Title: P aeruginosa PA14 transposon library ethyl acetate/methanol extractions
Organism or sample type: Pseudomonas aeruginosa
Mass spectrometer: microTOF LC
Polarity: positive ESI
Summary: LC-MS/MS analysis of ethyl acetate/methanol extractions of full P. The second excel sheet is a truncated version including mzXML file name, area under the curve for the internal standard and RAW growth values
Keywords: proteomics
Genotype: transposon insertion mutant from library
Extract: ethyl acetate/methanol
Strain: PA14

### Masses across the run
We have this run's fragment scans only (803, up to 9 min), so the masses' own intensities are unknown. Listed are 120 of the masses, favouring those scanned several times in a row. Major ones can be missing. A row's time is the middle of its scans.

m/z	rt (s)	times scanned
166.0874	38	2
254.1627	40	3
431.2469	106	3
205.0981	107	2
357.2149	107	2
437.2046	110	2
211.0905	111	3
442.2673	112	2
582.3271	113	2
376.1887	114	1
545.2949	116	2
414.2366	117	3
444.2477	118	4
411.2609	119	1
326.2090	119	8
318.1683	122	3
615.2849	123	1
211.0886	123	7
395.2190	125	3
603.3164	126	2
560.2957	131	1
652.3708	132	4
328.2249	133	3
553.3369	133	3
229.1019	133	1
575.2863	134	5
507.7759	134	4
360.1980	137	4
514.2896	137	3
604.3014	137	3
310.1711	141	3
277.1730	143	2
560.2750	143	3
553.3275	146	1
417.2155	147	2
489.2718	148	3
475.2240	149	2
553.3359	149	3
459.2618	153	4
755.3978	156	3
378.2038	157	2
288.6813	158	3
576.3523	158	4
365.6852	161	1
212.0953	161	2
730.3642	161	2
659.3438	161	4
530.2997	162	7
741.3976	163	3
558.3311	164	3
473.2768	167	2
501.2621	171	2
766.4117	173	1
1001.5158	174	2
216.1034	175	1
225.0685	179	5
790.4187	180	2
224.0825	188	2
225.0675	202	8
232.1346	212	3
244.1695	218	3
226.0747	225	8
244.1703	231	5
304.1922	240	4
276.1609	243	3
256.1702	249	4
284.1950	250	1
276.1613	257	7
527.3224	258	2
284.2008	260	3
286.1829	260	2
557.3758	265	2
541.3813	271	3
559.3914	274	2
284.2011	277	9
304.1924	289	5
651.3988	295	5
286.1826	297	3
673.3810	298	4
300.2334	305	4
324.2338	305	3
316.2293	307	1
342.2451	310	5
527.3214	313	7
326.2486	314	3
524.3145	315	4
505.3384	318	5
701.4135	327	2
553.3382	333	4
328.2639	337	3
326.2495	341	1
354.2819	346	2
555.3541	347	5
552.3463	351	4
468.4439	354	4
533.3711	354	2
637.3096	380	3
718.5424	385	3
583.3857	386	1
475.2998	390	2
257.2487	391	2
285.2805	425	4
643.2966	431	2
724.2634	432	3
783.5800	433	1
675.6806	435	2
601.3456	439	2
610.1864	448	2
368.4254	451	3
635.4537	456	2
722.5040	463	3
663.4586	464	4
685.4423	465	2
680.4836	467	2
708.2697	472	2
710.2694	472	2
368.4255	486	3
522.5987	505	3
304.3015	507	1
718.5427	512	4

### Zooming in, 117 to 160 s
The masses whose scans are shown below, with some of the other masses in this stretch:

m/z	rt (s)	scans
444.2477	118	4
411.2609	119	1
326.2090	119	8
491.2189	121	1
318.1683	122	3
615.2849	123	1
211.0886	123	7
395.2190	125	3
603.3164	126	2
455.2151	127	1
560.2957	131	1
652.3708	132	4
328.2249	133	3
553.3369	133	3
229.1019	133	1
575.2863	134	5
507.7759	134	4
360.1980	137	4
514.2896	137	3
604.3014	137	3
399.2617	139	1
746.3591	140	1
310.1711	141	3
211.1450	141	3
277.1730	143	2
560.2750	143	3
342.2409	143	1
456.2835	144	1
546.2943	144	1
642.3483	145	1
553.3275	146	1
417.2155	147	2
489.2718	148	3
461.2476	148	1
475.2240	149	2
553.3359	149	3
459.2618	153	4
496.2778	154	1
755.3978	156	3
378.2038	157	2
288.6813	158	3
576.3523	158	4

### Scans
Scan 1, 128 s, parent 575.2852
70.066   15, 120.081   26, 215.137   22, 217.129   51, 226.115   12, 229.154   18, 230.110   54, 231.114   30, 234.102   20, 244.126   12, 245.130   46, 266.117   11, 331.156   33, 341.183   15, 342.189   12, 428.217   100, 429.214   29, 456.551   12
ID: Ion formula probably C27H39N6O8+. This scan alone may not settle the call.
Peak assignments: m/z 70.066 C4H8N+; m/z 120.081 C8H10N+; m/z 217.129 C8H17N4O3+; m/z 226.115 C5H16N5O5+; m/z 229.154 C11H21N2O3+; m/z 234.102 C15H12N3+; m/z 244.126 C5H18N5O6+; m/z 429.214 C22H29N4O5+
Chance of each structure for C27H38N6O8 [M+H]+: NC(=O)CCC(NC(=O)C1CCCN1C(=O)C1CCCN1C(=O)C(N)Cc1ccccc1)C(=O)NC(CO)C(=O)O: 24%; not listed: 76%

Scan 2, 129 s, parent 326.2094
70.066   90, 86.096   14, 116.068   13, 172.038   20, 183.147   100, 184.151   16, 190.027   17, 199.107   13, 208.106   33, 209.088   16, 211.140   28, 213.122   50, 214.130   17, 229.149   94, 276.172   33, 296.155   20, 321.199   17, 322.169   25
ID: Ion formula probably C16H28N3O4+.
Peak assignments: m/z 70.066 C4H8N+; m/z 86.096 C5H12N+; m/z 172.038 C10H6NO2+; m/z 183.147 C10H19N2O+; m/z 199.107 C9H15N2O3+; m/z 208.106 C10H14N3O2+; m/z 213.122 C10H17N2O3+; m/z 276.172 C15H22N3O2+
Chance of each structure for C16H27N3O4 [M+H]+: Ile-Pro-Pro, CCC(C)C(N)C(=O)N1CCCC1C(=O)N1CCCC1C(=O)O: 31%; Leu-Pro-Pro, CC(C)CC(N)C(=O)N1CCCC1C(=O)N1CCCC1C(=O)O: 7%; Pro-Ile-Pro, CCC(C)C(NC(=O)C1CCCN1)C(=O)N1CCCC1C(=O)O: 5%; Pro-Leu-Pro, CC(C)CC(NC(=O)C1CCCN1)C(=O)N1CCCC1C(=O)O: 4%; Pro-Pro-Ile, CCC(C)C(NC(=O)C1CCCN1C(=O)C1CCCN1)C(=O)O: 4%; not listed: 49%

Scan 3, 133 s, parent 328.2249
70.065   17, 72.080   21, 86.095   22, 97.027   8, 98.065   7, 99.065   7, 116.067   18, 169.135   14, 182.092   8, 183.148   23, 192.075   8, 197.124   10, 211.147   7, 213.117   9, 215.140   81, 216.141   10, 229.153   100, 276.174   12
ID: Ion formula probably C16H30N3O4+.
Peak assignments: m/z 70.065 C4H8N+; m/z 72.080 C4H10N+; m/z 86.095 C5H12N+; m/z 169.135 C9H17N2O+; m/z 182.092 C8H12N3O2+; m/z 183.148 C10H19N2O+; m/z 215.140 C10H19N2O3+; m/z 229.153 C11H21N2O3+ (loss of C5H9NO)
Chance of each structure for C16H29N3O4 [M+H]+: CCC(C)C(NC(=O)C1CCCN1C(=O)C(N)C(C)C)C(=O)O: 20%; Diprotin B, CC(C)CC(NC(=O)C1CCCN1C(=O)C(N)C(C)C)C(=O)O: 10%; Ile-Pro-Val, CCC(C)C(N)C(=O)N1CCCC1C(=O)NC(C(=O)O)C(C)C: 9%; not listed: 61%

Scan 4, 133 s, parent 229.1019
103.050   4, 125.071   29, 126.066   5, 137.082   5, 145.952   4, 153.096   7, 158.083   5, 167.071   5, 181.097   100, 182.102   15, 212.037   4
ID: Tentatively cyclo(methionylpropyl), CSCCC1NC(=O)C2CCCN2C1=O or a related isomer (C10H16N2O2S, [M+H]+).
Peak assignments: m/z 125.071 C6H9N2O+; m/z 181.097 C9H13N2O2+ (loss of CH4S)

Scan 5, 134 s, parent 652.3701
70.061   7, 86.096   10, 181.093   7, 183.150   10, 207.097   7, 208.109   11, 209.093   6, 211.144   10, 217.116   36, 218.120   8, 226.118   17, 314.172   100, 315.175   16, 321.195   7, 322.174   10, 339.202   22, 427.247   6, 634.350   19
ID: Likely formula C30H49N7O9 ([M+H]+, ion C30H50N7O9+).
Peak assignments: m/z 86.096 C5H12N+; m/z 181.093 C4H13N4O4+; m/z 183.150 C10H19N2O+; m/z 208.109 C10H14N3O2+; m/z 209.093 C10H13N2O3+; m/z 211.144 C11H19N2O2+; m/z 226.118 C10H16N3O3+; m/z 634.350 C30H48N7O8+ (loss of H2O)
Chance of each structure for C30H49N7O9 [M+H]+: CC(C)CC(NC(=O)C1CCCN1C(=O)C(N)CCC(N)=O)C(=O)N1CCCC1C(=O)N1CCCC1C(=O)NC(C(=O)O)C(C)O (in silico): 13%; not listed: 87%

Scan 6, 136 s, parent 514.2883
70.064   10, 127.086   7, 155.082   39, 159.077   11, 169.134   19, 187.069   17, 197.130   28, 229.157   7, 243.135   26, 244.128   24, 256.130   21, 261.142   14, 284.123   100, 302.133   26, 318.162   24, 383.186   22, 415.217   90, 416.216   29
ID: Likely formula C23H39N5O8 ([M+H]+, ion C23H40N5O8+). This scan alone may not settle the call.
Peak assignments: m/z 70.064 C4H8N+; m/z 127.086 C6H11N2O+; m/z 155.082 C7H11N2O2+; m/z 159.077 C6H11N2O3+; m/z 169.134 C9H17N2O+; m/z 261.142 C11H21N2O5+; m/z 415.217 C18H31N4O7+ (loss of C5H9NO)

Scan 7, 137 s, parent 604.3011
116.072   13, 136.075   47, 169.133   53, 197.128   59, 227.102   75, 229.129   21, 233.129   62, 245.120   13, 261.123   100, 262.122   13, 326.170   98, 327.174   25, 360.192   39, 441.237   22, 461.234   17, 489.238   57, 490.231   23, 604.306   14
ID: [M+H]+ of C29H41N5O9; probably beta-casochemotide-1, CC(C)C(NC(=O)C1CCCN1C(=O)C(N)Cc1ccc(O)cc1)C(=O)NC(CCC(=O)O)C(=O)N1CCCC1C(=O)O or a near isomer.
Peak assignments: m/z 116.072 C5H10NO2+; m/z 136.075 C8H10NO+; m/z 169.133 C9H17N2O+; m/z 197.128 C10H17N2O2+; m/z 227.102 C10H15N2O4+; m/z 229.129 C9H17N4O3+; m/z 233.129 C13H17N2O2+; m/z 261.123 C14H17N2O3+; m/z 262.122 C18H16NO+; m/z 461.234 C24H33N2O7+; m/z 489.238 C24H33N4O7+

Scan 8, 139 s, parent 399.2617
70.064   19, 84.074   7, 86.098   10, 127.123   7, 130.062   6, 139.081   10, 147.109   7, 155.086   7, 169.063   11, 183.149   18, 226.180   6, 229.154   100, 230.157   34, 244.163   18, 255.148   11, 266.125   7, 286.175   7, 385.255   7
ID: Ion formula probably C19H35N4O5+.
Peak assignments: m/z 70.064 C4H8N+; m/z 86.098 C5H12N+; m/z 127.123 C7H15N2+; m/z 130.062 C4H8N3O2+; m/z 155.086 C12H11+; m/z 183.149 C10H19N2O+; m/z 226.180 C13H24NO2+; m/z 229.154 C11H21N2O3+; m/z 244.163 C11H22N3O3+; m/z 286.175 C13H24N3O4+
Chance of each structure for C19H34N4O5 [M+H]+: CCC(C)C(NC(=O)C1CCCN1C(=O)C(NC(=O)C(C)N)C(C)C)C(=O)O: 19%; not listed: 81%

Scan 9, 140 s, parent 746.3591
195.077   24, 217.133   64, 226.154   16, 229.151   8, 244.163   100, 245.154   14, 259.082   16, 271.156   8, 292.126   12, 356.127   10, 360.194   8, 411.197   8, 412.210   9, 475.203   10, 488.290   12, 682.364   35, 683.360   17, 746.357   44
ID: Ion formula probably C35H52N7O9S+. This scan alone may not settle the call.
Peak assignments: m/z 195.077 C9H11N2O3+; m/z 217.133 C13H17N2O+; m/z 244.163 C11H22N3O3+; m/z 746.357 C35H52N7O9S+ (precursor)
Chance of each structure for C35H51N7O9S [M+H]+: CS(=O)CCC(NC(=O)C1CCC(=O)N1)C(=O)N1CCCC1C(=O)NC(Cc1ccccc1)C(=O)N1CCCC1C(=O)NC(CCCCN)C(=O)O (in silico): 12%; not listed: 88%

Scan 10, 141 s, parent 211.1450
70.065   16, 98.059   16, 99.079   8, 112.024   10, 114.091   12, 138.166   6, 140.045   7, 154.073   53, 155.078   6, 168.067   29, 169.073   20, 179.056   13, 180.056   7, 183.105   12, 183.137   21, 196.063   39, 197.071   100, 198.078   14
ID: Ion formula probably C11H19N2O2+. This scan alone may not settle the call. Much of the strong signal is not assigned to this ion.

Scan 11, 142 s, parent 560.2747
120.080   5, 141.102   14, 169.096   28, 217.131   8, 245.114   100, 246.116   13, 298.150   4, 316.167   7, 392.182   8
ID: [M+H]+ of C27H37N5O8; probably CC(N)C(=O)N1CCCC1C(=O)NC(Cc1ccccc1)C(=O)N1CCCC1C(=O)NC(CCC(=O)O)C(=O)O or a near isomer.
Peak assignments: m/z 120.080 C8H10N+; m/z 141.102 C7H13N2O+; m/z 169.096 C8H13N2O2+; m/z 217.131 C8H17N4O3+; m/z 245.114 C10H17N2O5+

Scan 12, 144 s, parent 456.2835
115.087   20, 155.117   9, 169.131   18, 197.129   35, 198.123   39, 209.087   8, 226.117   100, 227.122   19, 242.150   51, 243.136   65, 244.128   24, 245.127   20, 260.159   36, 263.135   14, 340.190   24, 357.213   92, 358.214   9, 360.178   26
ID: Ion formula probably C21H38N5O6+. This scan alone may not settle the call.
Peak assignments: m/z 115.087 C5H11N2O+; m/z 197.129 C10H17N2O2+; m/z 198.123 C9H16N3O2+; m/z 209.087 C5H13N4O5+; m/z 226.117 C10H16N3O3+; m/z 242.150 C11H20N3O3+; m/z 244.128 C10H18N3O4+; m/z 260.159 C11H22N3O4+; m/z 263.135 C9H19N4O5+; m/z 357.213 C16H29N4O5+ (loss of C5H9NO)

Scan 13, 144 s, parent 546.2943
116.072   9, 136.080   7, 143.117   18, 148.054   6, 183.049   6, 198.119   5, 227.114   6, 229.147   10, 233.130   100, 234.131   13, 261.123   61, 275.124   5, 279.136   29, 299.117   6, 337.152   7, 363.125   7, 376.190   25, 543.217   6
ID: Ion formula probably C27H40N5O7+.
Peak assignments: m/z 116.072 C5H10NO2+; m/z 143.117 C7H15N2O+; m/z 183.049 C5H11O7+; m/z 229.147 C13H17N4+; m/z 261.123 C14H17N2O3+; m/z 275.124 C11H19N2O6+; m/z 299.117 C20H15N2O+
Chance of each structure for C27H39N5O7 [M+H]+: CC(N)C(=O)NC(C(=O)N1CCCC1C(=O)NC(Cc1ccc(O)cc1)C(=O)N1CCCC1C(=O)O)C(C)C: 31%; CC(NC(=O)C(NC(=O)C(Cc1ccc(O)cc1)NC(=O)C1CCCN1)C(C)C)C(=O)N1CCCC1C(=O)O (in silico): 4%; not listed: 65%

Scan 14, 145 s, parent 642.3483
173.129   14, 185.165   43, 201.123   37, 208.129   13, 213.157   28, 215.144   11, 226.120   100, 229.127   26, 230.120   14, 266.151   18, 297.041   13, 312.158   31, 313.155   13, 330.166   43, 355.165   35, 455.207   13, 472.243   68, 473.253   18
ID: Ion formula probably C28H48N7O10+. This scan alone may not settle the call.
Peak assignments: m/z 173.129 C8H17N2O2+; m/z 185.165 C10H21N2O+; m/z 201.123 C9H17N2O3+; m/z 215.144 C15H19O+; m/z 355.165 C15H23N4O6+

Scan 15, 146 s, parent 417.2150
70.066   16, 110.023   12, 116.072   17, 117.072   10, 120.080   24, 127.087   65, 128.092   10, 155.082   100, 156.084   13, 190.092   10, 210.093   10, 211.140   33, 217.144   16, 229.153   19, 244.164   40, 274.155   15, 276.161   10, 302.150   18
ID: Ion formula probably C21H29N4O5+.
Peak assignments: m/z 70.066 C4H8N+; m/z 110.023 C5H4NO2+; m/z 116.072 C5H10NO2+; m/z 120.080 C8H10N+; m/z 127.087 C6H11N2O+; m/z 155.082 C7H11N2O2+; m/z 210.093 C14H12NO+; m/z 211.140 C6H19N4O4+; m/z 229.153 C11H21N2O3+; m/z 244.164 C11H22N3O3+; m/z 274.155 C15H20N3O2+; m/z 276.161 C16H22NO3+; m/z 302.150 C16H20N3O3+
Chance of each structure for C21H28N4O5 [M+H]+: NC(Cc1ccccc1)C(=O)N1CCCC1C(=O)NCC(=O)N1CCCC1C(=O)O: 9%; NCC(=O)N1CCCC1C(=O)NC(Cc1ccccc1)C(=O)N1CCCC1C(=O)O (in silico): 5%; CC=C(NC(=O)C(C)N)C(=O)NC(Cc1ccccc1)C(=O)N1CCCC1C(=O)O (in silico): 3%; not listed: 83%

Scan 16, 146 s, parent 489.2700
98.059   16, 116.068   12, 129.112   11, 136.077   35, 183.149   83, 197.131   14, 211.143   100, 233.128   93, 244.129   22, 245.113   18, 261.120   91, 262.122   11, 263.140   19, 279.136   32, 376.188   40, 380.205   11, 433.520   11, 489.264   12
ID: Tentatively CC(C)CC(N)C(=O)N1CCCC1C(=O)NC(Cc1ccc(O)cc1)C(=O)N1CCCC1C(=O)O or a related isomer (C25H36N4O6, [M+H]+).
Peak assignments: m/z 98.059 C5H8NO+; m/z 129.112 C5H13N4+; m/z 136.077 C8H10NO+; m/z 183.149 C10H19N2O+; m/z 211.143 C11H19N2O2+; m/z 233.128 C13H17N2O2+; m/z 244.129 C10H18N3O4+; m/z 245.113 C10H17N2O5+; m/z 261.120 C9H17N4O5+; m/z 380.205 C20H30NO6+
Chance of each structure for C25H36N4O6 [M+H]+: CC(C)CC(N)C(=O)N1CCCC1C(=O)NC(Cc1ccc(O)cc1)C(=O)N1CCCC1C(=O)O: 38%; CCC(C)C(N)C(=O)N1CCCC1C(=O)NC(Cc1ccc(O)cc1)C(=O)N1CCCC1C(=O)O (in silico): 6%; not listed: 56%

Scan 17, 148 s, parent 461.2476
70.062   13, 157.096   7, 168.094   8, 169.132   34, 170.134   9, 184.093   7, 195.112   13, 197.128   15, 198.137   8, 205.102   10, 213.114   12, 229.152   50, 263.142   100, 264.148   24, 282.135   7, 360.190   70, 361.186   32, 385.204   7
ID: Likely formula C20H36N4O6S ([M+H]+, ion C20H37N4O6S+). This scan alone may not settle the call.
Peak assignments: m/z 157.096 C7H13N2O2+; m/z 169.132 C9H17N2O+; m/z 184.093 C4H14N3O5+; m/z 195.112 C10H15N2O2+; m/z 197.128 C10H17N2O2+; m/z 229.152 C11H21N2O3+; m/z 264.148 C17H18N3+; m/z 360.190 C19H26N3O4+
Chance of each structure for C20H36N4O6S [M+H]+: CCC(C)C(NC(=O)C1CCCN1C(=O)C(CCSC)NC(=O)C(N)C(C)O)C(=O)O (in silico): 9%; CSCCC(NC(=O)C(N)C(C)O)C(=O)N1CCCC1C(=O)NC(CC(C)C)C(=O)O (in silico): 4%; not listed: 87%

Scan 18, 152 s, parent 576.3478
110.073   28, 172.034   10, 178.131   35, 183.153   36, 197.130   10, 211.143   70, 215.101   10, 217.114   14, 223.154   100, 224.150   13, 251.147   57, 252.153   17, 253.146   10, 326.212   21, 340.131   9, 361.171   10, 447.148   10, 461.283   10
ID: Ion formula probably C28H46N7O6+.
Peak assignments: m/z 172.034 C5H6N3O4+; m/z 197.130 C10H17N2O2+; m/z 211.143 C11H19N2O2+; m/z 461.283 C23H37N6O4+
Chance of each structure for C28H45N7O6 [M+H]+: CC(C)CC(NC(=O)C1CCCN1C(=O)C(CC(C)C)NC(=O)C(N)Cc1cnc[nH]1)C(=O)N1CCCC1C(=O)O: 16%; CC(C)CC(N)C(=O)NC(Cc1cnc[nH]1)C(=O)N1CCCC1C(=O)NC(CC(C)C)C(=O)N1CCCC1C(=O)O (in silico): 8%; not listed: 76%

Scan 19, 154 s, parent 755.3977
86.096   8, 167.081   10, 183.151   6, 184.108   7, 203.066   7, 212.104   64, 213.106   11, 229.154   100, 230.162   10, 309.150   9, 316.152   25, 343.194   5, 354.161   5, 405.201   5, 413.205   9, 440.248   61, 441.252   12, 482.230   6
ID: Likely formula C33H54N8O12 ([M+H]+, ion C33H55N8O12+).
Peak assignments: m/z 86.096 C5H12N+; m/z 167.081 C8H11N2O2+; m/z 183.151 C10H19N2O+; m/z 184.108 C8H14N3O2+; m/z 212.104 C9H14N3O3+; m/z 230.162 C9H20N5O2+

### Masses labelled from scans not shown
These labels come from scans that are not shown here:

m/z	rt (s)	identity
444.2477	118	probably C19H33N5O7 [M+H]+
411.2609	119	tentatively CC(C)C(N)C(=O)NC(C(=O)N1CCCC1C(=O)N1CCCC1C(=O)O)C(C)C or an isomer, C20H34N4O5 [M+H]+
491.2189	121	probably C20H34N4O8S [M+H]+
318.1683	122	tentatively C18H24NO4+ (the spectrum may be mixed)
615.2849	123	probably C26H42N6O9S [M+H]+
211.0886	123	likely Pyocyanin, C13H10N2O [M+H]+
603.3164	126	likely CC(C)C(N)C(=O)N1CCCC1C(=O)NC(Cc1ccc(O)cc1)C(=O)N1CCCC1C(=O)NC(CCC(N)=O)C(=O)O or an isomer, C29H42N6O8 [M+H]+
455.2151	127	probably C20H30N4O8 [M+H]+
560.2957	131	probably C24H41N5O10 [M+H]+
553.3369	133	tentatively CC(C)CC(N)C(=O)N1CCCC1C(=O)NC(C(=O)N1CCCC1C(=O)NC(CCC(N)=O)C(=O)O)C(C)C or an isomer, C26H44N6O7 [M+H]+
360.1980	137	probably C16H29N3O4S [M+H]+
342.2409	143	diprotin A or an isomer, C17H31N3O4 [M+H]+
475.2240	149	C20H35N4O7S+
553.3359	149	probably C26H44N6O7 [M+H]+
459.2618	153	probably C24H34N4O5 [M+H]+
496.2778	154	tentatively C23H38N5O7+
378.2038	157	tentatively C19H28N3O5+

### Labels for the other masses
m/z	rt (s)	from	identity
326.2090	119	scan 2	tentatively C16H28N3O4+
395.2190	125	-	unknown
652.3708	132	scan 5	probably C30H49N7O9 [M+H]+
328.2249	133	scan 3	tentatively C16H30N3O4+
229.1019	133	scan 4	tentatively cyclo(methionylpropyl) or an isomer, C10H16N2O2S [M+H]+
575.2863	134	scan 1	tentatively C27H39N6O8+
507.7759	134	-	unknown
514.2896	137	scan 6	probably C23H39N5O8 [M+H]+
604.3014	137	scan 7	likely beta-casochemotide-1 or an isomer, C29H41N5O9 [M+H]+
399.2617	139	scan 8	tentatively C19H35N4O5+
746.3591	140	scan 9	tentatively C35H52N7O9S+
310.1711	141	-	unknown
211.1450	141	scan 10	tentatively C11H19N2O2+ (the spectrum may be mixed)
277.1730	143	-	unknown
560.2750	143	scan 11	likely CC(N)C(=O)N1CCCC1C(=O)NC(Cc1ccccc1)C(=O)N1CCCC1C(=O)NC(CCC(=O)O)C(=O)O or an isomer, C27H37N5O8 [M+H]+
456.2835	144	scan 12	tentatively C21H38N5O6+
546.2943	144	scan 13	tentatively C27H40N5O7+
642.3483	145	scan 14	tentatively C28H48N7O10+
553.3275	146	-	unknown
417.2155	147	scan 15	tentatively C21H29N4O5+
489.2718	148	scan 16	tentatively CC(C)CC(N)C(=O)N1CCCC1C(=O)NC(Cc1ccc(O)cc1)C(=O)N1CCCC1C(=O)O or an isomer, C25H36N4O6 [M+H]+
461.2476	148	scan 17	probably C20H36N4O6S [M+H]+
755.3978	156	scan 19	probably C33H54N8O12 [M+H]+
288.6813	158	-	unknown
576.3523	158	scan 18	tentatively C28H46N7O6+